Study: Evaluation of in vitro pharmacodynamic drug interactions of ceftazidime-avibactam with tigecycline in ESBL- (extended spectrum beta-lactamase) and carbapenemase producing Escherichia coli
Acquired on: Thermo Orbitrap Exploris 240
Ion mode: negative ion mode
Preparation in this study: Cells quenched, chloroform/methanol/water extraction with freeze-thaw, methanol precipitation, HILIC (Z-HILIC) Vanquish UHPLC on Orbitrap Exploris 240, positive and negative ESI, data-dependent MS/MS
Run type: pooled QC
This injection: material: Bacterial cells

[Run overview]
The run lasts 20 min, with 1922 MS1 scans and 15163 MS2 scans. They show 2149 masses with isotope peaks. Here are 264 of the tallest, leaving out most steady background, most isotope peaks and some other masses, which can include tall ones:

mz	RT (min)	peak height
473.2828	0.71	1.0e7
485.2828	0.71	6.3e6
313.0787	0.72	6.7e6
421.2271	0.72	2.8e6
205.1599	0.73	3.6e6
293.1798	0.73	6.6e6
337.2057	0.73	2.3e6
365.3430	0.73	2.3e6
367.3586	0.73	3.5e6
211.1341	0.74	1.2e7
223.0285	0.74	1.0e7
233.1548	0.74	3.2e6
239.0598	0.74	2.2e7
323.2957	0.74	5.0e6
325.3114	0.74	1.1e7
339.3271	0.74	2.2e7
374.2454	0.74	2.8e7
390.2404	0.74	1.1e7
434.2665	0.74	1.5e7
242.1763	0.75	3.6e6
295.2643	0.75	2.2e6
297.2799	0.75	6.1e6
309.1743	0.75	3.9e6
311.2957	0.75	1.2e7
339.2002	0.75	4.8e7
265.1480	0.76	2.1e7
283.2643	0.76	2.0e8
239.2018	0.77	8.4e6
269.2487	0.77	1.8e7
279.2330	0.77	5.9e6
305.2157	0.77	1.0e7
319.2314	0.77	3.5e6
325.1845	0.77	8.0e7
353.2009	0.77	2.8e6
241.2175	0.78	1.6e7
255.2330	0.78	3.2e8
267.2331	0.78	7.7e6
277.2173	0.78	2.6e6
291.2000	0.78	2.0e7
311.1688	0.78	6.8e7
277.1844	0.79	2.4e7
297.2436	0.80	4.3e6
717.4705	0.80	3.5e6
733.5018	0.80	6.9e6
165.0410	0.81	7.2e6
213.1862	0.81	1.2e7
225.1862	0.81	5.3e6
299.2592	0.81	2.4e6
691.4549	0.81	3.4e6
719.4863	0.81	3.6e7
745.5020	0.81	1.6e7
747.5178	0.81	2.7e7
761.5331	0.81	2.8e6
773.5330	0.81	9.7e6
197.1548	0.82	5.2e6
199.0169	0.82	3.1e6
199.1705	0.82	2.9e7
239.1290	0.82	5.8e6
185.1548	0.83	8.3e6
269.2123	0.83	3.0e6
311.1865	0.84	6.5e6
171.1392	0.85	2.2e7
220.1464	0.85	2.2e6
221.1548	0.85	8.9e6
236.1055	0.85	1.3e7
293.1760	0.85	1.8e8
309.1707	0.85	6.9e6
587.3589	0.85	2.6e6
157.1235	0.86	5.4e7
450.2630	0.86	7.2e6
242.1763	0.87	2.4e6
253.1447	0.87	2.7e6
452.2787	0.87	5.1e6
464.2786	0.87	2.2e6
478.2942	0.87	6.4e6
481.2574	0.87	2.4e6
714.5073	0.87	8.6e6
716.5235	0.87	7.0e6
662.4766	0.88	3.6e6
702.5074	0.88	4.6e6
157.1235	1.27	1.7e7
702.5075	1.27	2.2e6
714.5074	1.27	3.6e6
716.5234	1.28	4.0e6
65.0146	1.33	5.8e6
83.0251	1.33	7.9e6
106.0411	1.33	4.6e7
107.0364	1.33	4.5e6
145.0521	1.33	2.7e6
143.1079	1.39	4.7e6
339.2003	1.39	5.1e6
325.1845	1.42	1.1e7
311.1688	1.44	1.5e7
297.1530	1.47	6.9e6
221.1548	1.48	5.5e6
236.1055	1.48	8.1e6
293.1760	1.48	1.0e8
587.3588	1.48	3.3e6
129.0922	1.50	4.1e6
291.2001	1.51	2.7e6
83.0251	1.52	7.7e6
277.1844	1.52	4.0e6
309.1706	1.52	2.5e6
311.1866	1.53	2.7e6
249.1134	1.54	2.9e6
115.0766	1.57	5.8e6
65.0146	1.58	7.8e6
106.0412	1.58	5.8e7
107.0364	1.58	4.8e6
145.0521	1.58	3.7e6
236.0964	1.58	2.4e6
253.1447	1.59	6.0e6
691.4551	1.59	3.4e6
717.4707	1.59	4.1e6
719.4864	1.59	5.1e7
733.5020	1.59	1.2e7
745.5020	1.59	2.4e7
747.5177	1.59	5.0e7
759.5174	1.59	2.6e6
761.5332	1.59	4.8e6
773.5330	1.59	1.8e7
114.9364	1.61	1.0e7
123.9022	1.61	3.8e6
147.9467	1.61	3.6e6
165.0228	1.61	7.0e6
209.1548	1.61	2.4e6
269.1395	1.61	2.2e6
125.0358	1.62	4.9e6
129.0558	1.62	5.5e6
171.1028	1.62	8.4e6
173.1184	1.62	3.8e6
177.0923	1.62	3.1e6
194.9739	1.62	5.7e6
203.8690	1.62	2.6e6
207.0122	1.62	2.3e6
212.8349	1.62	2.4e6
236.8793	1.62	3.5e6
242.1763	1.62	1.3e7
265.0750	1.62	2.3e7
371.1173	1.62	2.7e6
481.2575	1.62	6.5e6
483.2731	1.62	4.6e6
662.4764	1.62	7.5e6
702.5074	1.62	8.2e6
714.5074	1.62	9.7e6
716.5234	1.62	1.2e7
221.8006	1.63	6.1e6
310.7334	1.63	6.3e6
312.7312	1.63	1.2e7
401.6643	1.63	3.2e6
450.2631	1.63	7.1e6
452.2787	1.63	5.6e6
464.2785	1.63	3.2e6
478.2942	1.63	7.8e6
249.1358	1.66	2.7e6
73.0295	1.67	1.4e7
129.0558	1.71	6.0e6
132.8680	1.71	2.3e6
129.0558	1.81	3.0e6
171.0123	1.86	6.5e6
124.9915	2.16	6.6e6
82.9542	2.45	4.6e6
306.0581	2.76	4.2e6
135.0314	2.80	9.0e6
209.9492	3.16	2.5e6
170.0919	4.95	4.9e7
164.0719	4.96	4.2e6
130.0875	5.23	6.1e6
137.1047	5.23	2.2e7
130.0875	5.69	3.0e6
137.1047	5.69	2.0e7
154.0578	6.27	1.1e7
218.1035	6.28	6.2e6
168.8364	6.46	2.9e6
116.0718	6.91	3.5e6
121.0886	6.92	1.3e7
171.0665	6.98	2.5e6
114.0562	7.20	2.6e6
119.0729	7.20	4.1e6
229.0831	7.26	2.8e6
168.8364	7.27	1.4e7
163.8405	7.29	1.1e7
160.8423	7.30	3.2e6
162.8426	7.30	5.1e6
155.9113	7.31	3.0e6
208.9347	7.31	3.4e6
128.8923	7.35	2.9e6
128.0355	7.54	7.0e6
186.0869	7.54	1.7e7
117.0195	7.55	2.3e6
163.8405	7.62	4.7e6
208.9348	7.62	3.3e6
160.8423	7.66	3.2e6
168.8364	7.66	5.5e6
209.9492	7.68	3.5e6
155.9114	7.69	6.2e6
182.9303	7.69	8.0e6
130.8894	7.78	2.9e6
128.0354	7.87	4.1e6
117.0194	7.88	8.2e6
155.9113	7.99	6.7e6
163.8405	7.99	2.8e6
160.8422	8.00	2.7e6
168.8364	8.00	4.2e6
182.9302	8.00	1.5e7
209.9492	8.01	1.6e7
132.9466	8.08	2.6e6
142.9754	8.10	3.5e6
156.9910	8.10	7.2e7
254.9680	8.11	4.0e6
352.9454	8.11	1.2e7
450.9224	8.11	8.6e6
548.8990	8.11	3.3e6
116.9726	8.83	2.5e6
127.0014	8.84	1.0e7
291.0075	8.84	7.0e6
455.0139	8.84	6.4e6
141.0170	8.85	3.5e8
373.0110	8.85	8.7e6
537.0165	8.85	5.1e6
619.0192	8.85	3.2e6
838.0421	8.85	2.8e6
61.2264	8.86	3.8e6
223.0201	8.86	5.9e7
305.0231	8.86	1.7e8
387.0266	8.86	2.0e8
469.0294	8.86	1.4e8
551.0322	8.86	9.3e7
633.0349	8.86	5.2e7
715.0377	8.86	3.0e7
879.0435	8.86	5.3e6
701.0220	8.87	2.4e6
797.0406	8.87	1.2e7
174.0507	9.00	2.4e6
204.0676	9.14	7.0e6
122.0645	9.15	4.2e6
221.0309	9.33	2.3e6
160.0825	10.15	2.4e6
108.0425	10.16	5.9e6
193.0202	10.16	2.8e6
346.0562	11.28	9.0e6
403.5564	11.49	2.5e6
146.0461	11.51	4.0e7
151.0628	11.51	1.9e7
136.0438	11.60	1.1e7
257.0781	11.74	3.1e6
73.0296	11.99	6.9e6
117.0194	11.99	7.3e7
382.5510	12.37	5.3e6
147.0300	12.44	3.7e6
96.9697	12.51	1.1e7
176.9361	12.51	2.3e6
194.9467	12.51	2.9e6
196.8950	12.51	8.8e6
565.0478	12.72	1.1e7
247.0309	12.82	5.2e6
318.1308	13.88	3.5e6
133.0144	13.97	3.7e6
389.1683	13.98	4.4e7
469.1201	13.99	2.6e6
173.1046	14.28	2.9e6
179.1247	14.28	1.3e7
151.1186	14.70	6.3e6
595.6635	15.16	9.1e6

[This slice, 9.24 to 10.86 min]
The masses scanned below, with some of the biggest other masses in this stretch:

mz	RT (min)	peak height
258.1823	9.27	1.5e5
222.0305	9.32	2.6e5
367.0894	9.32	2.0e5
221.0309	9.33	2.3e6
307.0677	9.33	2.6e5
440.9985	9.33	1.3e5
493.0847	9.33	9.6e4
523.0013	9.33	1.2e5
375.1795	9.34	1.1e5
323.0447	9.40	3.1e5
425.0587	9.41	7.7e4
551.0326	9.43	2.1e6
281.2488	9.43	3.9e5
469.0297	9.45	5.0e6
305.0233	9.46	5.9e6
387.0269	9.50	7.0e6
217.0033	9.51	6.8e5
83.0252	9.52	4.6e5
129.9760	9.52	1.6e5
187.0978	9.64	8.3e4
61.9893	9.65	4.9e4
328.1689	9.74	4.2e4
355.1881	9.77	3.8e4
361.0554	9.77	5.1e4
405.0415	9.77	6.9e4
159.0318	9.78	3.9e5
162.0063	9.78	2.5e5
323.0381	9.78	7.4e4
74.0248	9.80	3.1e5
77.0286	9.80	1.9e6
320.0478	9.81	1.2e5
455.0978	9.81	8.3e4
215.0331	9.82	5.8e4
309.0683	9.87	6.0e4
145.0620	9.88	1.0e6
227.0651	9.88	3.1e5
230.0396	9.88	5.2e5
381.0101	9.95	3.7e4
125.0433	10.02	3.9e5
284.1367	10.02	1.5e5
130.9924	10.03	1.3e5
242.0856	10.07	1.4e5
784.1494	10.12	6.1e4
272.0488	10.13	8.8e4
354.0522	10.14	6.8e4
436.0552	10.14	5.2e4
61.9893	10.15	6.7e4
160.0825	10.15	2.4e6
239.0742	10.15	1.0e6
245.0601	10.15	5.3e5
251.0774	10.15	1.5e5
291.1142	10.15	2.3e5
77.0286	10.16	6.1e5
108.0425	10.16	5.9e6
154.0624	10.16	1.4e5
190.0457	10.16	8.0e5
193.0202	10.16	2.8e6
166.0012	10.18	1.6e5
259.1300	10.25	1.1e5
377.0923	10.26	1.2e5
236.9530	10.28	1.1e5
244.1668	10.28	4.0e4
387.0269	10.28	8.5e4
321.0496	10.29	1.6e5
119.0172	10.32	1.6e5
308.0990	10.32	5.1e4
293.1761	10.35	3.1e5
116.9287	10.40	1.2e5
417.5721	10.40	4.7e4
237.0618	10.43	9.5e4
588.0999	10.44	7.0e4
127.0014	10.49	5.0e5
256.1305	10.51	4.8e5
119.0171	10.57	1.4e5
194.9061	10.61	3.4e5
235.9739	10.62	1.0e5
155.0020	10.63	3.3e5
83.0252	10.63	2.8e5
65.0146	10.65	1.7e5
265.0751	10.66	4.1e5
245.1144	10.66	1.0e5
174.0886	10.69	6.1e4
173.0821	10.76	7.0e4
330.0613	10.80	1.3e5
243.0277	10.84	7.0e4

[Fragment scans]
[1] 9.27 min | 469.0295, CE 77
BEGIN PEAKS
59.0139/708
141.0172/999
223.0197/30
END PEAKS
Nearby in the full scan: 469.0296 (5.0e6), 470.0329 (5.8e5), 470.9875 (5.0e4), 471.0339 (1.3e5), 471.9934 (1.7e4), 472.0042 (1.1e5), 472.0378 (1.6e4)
Reads as salt cluster ion (C12H18O12Na5-).

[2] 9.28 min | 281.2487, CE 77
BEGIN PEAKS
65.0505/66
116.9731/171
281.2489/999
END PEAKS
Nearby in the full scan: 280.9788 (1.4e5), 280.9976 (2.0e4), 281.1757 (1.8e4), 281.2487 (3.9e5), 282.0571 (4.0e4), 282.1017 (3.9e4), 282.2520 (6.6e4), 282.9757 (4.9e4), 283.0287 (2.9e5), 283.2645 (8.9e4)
The ion is C18H33O2-. This scan alone may not settle the call.

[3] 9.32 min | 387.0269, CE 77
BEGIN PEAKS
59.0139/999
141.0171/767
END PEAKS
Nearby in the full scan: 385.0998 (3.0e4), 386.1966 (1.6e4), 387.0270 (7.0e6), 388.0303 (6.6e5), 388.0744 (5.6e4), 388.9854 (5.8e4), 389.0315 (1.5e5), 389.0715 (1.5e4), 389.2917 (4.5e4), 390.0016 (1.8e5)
Reads as salt cluster ion (C10H15O10Na4-).

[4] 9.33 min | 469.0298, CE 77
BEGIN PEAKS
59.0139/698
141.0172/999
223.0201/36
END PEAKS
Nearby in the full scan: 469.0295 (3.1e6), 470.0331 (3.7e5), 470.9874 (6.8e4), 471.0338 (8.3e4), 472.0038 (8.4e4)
Reads as salt cluster ion (C12H18O12Na5-).

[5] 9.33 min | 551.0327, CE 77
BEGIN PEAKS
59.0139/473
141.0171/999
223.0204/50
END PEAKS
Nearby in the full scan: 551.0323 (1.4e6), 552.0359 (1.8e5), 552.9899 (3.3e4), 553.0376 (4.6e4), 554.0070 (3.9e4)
Reads as salt cluster ion (C14H21O14Na6-).

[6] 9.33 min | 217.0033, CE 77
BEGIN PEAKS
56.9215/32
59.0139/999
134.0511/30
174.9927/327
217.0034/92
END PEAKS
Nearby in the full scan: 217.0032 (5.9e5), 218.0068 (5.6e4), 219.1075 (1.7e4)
Ranked ion formulas (unconfirmed): C4H11O6P2- 0.34. Losses from the precursor: C2H2O to 174.9927.

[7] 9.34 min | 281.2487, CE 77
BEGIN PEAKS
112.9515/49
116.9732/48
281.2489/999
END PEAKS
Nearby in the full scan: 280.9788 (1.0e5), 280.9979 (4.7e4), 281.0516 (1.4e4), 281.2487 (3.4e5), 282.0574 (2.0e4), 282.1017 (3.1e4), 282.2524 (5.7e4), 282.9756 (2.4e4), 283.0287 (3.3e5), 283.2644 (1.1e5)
The ion is C18H33O2-. This scan alone may not settle the call.

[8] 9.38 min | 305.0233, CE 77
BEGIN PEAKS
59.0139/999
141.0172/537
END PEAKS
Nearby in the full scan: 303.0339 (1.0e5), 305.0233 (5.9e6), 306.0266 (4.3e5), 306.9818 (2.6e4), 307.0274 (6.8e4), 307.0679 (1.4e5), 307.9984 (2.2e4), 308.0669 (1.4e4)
Reads as salt cluster ion (C8H12O8Na3-).

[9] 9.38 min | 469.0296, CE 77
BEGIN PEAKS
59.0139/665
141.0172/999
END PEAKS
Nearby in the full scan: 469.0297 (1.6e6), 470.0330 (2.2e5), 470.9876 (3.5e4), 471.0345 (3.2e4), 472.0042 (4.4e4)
Reads as salt cluster ion (C12H18O12Na5-).

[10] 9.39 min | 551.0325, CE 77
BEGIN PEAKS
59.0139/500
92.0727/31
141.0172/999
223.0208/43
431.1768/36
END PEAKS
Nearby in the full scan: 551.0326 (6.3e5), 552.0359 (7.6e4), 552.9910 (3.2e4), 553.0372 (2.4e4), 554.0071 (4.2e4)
Reads as salt cluster ion (C14H21O14Na6-).

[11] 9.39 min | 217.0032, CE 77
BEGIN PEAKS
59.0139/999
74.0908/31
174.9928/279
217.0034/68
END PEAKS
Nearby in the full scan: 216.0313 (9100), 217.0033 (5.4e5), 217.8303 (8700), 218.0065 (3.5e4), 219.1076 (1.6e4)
Ranked ion formulas (unconfirmed): C4H11O6P2- 0.22. Losses from the precursor: C2H2O to 174.9928.

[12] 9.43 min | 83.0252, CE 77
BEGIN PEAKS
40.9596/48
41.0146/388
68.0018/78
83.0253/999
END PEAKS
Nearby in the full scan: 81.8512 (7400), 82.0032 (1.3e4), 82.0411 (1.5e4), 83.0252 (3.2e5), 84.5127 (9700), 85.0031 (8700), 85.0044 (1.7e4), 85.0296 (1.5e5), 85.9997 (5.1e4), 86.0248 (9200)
Ion C3H3N2O-, likely [M-H]- of C3H4N2O; structure open.
Peaks:
  68.0018 C2N2O-•
  83.0253 precursor
Ranked candidates for C3H4N2O [M-H]-:
  1,3-Dihydroimidazol-2-one, O=c1[nH]cc[nH]1: 28%
  Cyanoacetamide, N#CCC(N)=O: 4%
  none of these: 68%

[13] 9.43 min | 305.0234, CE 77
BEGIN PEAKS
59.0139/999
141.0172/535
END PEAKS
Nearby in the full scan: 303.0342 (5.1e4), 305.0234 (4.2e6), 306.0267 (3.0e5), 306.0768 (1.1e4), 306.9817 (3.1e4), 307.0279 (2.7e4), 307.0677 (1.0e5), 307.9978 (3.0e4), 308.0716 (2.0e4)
Reads as salt cluster ion (C8H12O8Na3-). This scan alone may not settle the call.

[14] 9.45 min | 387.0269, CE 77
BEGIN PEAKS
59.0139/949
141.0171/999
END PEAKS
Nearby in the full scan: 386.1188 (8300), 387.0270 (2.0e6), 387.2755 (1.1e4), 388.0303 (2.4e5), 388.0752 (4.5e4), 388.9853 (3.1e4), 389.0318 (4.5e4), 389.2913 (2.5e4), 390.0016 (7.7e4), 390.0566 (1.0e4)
Reads as salt cluster ion (C10H15O10Na4-).

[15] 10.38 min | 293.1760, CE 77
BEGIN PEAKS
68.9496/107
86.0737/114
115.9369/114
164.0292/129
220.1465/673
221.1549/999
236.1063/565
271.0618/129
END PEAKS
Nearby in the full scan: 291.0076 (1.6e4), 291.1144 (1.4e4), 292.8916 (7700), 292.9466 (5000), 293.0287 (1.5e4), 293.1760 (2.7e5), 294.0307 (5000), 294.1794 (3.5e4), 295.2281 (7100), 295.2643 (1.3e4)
Ranked ion formulas (unconfirmed): C17H25O4- 0.90.

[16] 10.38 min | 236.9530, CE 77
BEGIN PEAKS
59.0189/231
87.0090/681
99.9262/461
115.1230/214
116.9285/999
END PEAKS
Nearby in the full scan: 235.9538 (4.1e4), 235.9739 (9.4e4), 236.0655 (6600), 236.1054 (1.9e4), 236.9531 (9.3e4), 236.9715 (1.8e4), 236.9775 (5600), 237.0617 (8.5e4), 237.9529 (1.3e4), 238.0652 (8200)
Likely inorganic or metal-containing ion. This scan alone may not settle the call. The spectrum may be mixed.

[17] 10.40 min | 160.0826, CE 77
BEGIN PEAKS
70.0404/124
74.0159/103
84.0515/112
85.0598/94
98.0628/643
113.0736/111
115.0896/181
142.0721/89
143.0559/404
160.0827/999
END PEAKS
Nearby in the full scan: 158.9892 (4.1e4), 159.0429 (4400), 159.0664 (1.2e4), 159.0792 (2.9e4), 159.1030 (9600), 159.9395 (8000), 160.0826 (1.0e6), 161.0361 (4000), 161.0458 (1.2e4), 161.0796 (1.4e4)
Losses from the precursor: NH3 to 143.0559, H2O to 142.0721.

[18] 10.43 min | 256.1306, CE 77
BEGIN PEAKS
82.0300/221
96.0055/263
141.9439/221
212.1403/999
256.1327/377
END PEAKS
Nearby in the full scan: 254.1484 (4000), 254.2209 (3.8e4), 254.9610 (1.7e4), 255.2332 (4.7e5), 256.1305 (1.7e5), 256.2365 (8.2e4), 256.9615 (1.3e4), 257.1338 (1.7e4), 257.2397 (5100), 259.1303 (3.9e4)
Tentative composition C11H18N3O4-.
Peaks:
  82.0300 C4H4NO-
  212.1403 C10H18N3O2-
  256.1327 precursor
Ranked candidates for C11H19N3O4 [M-H]-:
  PyroGlu-Lys, NCCCCC(NC(=O)C1CCC(=O)N1)C(=O)O: 37%
  none of these: 63%

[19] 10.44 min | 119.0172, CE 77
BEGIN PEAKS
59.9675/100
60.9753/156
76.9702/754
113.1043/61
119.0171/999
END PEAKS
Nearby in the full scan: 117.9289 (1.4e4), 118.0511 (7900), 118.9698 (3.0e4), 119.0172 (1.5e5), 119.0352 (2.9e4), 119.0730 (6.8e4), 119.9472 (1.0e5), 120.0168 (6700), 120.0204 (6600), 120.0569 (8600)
Tentative composition C4H7O2S-.
Peaks:
  60.9753 CHOS-
  76.9702 CHO2S-
  119.0171 precursor

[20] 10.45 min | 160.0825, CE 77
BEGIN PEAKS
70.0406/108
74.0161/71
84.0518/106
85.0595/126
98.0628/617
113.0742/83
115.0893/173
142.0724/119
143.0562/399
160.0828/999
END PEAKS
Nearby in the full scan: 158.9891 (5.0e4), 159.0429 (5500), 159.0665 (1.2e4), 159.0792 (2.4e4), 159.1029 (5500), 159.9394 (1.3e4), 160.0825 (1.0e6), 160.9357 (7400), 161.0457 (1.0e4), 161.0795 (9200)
Losses from the precursor: NH3 to 143.0562, H2O to 142.0724.

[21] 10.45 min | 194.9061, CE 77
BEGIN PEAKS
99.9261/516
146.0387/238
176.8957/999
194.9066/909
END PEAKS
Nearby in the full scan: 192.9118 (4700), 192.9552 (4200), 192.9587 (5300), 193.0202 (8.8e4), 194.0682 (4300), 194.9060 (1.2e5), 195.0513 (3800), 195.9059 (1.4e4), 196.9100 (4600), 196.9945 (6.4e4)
Likely inorganic or metal-containing ion. This scan alone may not settle the call.

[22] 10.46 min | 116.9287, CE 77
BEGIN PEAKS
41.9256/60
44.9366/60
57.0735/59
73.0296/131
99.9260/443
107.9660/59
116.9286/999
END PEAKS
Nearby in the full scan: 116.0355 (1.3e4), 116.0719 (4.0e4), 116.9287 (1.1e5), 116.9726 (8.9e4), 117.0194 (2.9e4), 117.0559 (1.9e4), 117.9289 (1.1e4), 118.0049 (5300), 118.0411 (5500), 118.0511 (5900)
Likely inorganic or metal-containing ion. The spectrum may be mixed.

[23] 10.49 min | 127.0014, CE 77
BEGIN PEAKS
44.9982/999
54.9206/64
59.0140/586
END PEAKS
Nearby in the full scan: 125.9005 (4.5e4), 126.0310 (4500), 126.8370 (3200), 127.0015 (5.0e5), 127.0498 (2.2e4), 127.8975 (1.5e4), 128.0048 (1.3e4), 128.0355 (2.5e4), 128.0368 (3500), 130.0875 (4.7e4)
Reads as salt cluster ion (C3H4O4Na-). This scan alone may not settle the call.

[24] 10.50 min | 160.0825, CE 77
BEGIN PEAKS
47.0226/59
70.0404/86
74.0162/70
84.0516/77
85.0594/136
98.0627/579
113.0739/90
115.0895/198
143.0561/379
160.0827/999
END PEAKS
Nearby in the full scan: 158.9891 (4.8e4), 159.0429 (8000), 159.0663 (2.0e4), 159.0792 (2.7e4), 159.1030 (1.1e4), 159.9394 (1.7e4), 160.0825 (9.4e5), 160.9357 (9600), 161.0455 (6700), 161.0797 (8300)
Losses from the precursor: NH3 to 143.0561.

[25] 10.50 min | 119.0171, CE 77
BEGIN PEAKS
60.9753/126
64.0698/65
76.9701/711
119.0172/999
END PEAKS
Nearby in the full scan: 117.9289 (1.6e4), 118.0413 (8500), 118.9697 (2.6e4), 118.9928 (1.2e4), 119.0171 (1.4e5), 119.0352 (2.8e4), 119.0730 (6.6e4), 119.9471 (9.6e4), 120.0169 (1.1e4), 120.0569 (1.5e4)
Ion C4H7O2S-, likely [M-H]- of C4H8O2S; structure open. The spectrum may be mixed.
Peaks:
  60.9753 CHOS-
  76.9701 CHO2S-
  119.0172 precursor
Ranked candidates for C4H8O2S [M-H]-:
  Allyl methyl sulfone, C=CCS(C)(=O)=O: 12%
  none of these: 88%

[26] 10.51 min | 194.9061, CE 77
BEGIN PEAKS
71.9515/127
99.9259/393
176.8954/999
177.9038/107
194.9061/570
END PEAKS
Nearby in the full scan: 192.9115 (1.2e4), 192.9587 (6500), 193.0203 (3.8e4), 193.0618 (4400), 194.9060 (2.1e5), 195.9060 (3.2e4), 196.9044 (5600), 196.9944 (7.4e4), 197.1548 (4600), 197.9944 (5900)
Likely inorganic or metal-containing ion. This scan alone may not settle the call.

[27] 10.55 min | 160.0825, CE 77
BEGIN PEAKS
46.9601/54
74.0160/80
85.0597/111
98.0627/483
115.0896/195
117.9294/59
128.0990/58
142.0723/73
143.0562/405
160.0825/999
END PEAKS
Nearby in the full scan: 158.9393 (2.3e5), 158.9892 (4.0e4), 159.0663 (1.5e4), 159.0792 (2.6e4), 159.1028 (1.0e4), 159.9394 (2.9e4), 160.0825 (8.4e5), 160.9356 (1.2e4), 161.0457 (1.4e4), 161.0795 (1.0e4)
Losses from the precursor: NH3 to 143.0562, H2O to 142.0723.

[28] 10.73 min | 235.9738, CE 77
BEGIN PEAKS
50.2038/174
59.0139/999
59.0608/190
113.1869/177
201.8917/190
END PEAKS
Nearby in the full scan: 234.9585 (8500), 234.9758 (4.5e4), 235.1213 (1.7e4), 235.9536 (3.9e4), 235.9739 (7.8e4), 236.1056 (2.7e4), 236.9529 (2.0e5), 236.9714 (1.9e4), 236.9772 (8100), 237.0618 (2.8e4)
Likely inorganic or metal-containing ion. This scan alone may not settle the call.

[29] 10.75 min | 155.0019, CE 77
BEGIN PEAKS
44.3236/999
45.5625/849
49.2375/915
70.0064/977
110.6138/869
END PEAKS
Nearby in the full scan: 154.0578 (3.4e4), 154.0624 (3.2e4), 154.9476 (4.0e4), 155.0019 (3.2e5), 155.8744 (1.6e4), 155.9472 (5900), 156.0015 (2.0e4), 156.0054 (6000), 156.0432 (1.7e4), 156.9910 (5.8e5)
Tentative composition C3H7O5S-. This scan alone may not settle the call. Much of the strong signal is not assigned to this ion.

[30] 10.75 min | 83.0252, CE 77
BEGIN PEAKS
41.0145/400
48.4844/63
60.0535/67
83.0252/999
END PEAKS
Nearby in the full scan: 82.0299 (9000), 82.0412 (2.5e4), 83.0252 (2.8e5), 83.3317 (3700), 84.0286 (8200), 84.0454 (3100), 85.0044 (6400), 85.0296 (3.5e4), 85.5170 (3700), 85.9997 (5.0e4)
Ion C3H3N2O-, likely [M-H]- of C3H4N2O; structure open. This scan alone may not settle the call.

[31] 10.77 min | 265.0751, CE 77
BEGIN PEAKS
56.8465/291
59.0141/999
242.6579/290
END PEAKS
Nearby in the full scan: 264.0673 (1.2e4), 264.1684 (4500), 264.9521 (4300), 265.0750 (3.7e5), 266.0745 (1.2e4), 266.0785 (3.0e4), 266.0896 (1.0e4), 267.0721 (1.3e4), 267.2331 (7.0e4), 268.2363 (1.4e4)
Ion C10H17O6S-, likely [M-H]- of C10H18O6S; structure open. This scan alone may not settle the call.
Peaks:
  59.0141 C2H3O2-

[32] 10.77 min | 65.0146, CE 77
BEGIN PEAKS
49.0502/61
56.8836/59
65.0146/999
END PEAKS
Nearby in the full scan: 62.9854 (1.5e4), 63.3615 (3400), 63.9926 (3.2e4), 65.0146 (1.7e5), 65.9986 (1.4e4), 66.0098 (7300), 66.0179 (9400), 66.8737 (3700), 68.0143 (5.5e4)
The ion is C3HN2-. This scan alone may not settle the call.

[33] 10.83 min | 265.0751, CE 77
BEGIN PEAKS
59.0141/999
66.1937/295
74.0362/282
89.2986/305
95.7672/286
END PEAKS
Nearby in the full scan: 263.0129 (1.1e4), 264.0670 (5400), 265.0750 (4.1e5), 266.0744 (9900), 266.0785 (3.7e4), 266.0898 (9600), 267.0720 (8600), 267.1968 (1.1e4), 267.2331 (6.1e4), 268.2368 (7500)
The ion is C10H17O6S-. This scan alone may not settle the call.

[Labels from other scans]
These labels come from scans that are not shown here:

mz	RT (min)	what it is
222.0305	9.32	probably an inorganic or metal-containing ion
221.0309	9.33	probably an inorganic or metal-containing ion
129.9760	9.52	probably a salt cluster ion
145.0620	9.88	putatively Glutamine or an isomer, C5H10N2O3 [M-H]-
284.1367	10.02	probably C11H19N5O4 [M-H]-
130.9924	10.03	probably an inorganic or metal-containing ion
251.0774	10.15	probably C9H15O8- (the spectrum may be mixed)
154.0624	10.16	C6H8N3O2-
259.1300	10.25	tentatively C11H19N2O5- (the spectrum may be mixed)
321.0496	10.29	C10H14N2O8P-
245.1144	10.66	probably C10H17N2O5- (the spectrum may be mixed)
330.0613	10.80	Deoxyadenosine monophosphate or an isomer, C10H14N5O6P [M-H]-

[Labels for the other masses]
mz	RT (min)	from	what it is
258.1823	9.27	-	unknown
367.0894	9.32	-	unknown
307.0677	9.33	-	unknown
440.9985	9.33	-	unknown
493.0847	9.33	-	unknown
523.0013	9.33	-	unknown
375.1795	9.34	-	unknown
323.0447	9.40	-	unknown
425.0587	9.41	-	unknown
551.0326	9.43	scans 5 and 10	probably a salt cluster ion
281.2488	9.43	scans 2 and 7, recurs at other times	probably C18H33O2- (perhaps background, or a peak's tail)
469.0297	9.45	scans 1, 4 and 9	probably a salt cluster ion
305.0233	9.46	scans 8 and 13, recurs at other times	probably a salt cluster ion (perhaps background, or a peak's tail)
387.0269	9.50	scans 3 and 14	probably a salt cluster ion
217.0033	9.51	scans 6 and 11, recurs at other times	unknown (perhaps background, or a peak's tail)
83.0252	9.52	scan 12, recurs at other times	probably C3H4N2O [M-H]- (perhaps background, or a peak's tail)
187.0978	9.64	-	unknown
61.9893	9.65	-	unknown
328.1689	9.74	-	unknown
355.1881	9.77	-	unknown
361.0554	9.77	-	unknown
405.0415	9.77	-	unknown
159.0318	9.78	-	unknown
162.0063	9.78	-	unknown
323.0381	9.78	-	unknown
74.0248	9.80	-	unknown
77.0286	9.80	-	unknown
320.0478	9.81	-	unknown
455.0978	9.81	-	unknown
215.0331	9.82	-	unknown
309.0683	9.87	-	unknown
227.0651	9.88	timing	probably [M-H+CH3COONa]- of the molecule that gives 145.0620 (putatively Glutamine or an isomer)
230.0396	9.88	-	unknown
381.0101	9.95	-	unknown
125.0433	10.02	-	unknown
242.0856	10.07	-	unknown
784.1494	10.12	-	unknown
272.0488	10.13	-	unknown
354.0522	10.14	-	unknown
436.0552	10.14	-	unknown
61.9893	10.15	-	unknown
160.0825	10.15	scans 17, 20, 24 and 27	unknown
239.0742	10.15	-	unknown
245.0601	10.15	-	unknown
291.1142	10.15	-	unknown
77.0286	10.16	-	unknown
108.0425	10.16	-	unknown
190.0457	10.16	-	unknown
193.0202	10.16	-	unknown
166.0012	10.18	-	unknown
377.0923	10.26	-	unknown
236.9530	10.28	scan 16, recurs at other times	probably an inorganic or metal-containing ion (perhaps background, or a peak's tail)
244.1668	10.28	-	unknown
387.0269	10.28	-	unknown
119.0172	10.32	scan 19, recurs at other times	tentatively C4H7O2S- (perhaps background, or a peak's tail)
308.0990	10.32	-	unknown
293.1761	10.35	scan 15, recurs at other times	unknown (perhaps background, or a peak's tail)
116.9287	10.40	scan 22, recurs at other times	probably an inorganic or metal-containing ion (perhaps background, or a peak's tail)
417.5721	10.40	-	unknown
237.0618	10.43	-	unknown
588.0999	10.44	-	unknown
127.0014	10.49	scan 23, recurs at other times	probably a salt cluster ion (perhaps background, or a peak's tail)
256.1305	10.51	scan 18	tentatively C11H18N3O4-
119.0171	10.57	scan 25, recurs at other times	probably C4H8O2S [M-H]- (the spectrum may be mixed) (perhaps background, or a peak's tail)
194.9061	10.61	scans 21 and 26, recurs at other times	probably an inorganic or metal-containing ion (perhaps background, or a peak's tail)
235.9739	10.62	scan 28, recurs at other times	probably an inorganic or metal-containing ion (perhaps background, or a peak's tail)
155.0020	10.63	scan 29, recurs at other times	tentatively C3H7O5S- (the spectrum may be mixed) (perhaps background, or a peak's tail)
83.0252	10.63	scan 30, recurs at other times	probably C3H4N2O [M-H]- (perhaps background, or a peak's tail)
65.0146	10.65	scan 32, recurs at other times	probably C3HN2- (perhaps background, or a peak's tail)
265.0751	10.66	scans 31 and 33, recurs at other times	probably C10H18O6S [M-H]- (perhaps background, or a peak's tail)
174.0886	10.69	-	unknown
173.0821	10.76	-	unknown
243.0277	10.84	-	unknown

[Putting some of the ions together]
- At 9.88 min, 2 masses probably come from one molecule, putatively Glutamine or an isomer (C5H10N2O3): 145.0620 [M-H]- and 227.0651 [M-H+CH3COONa]-.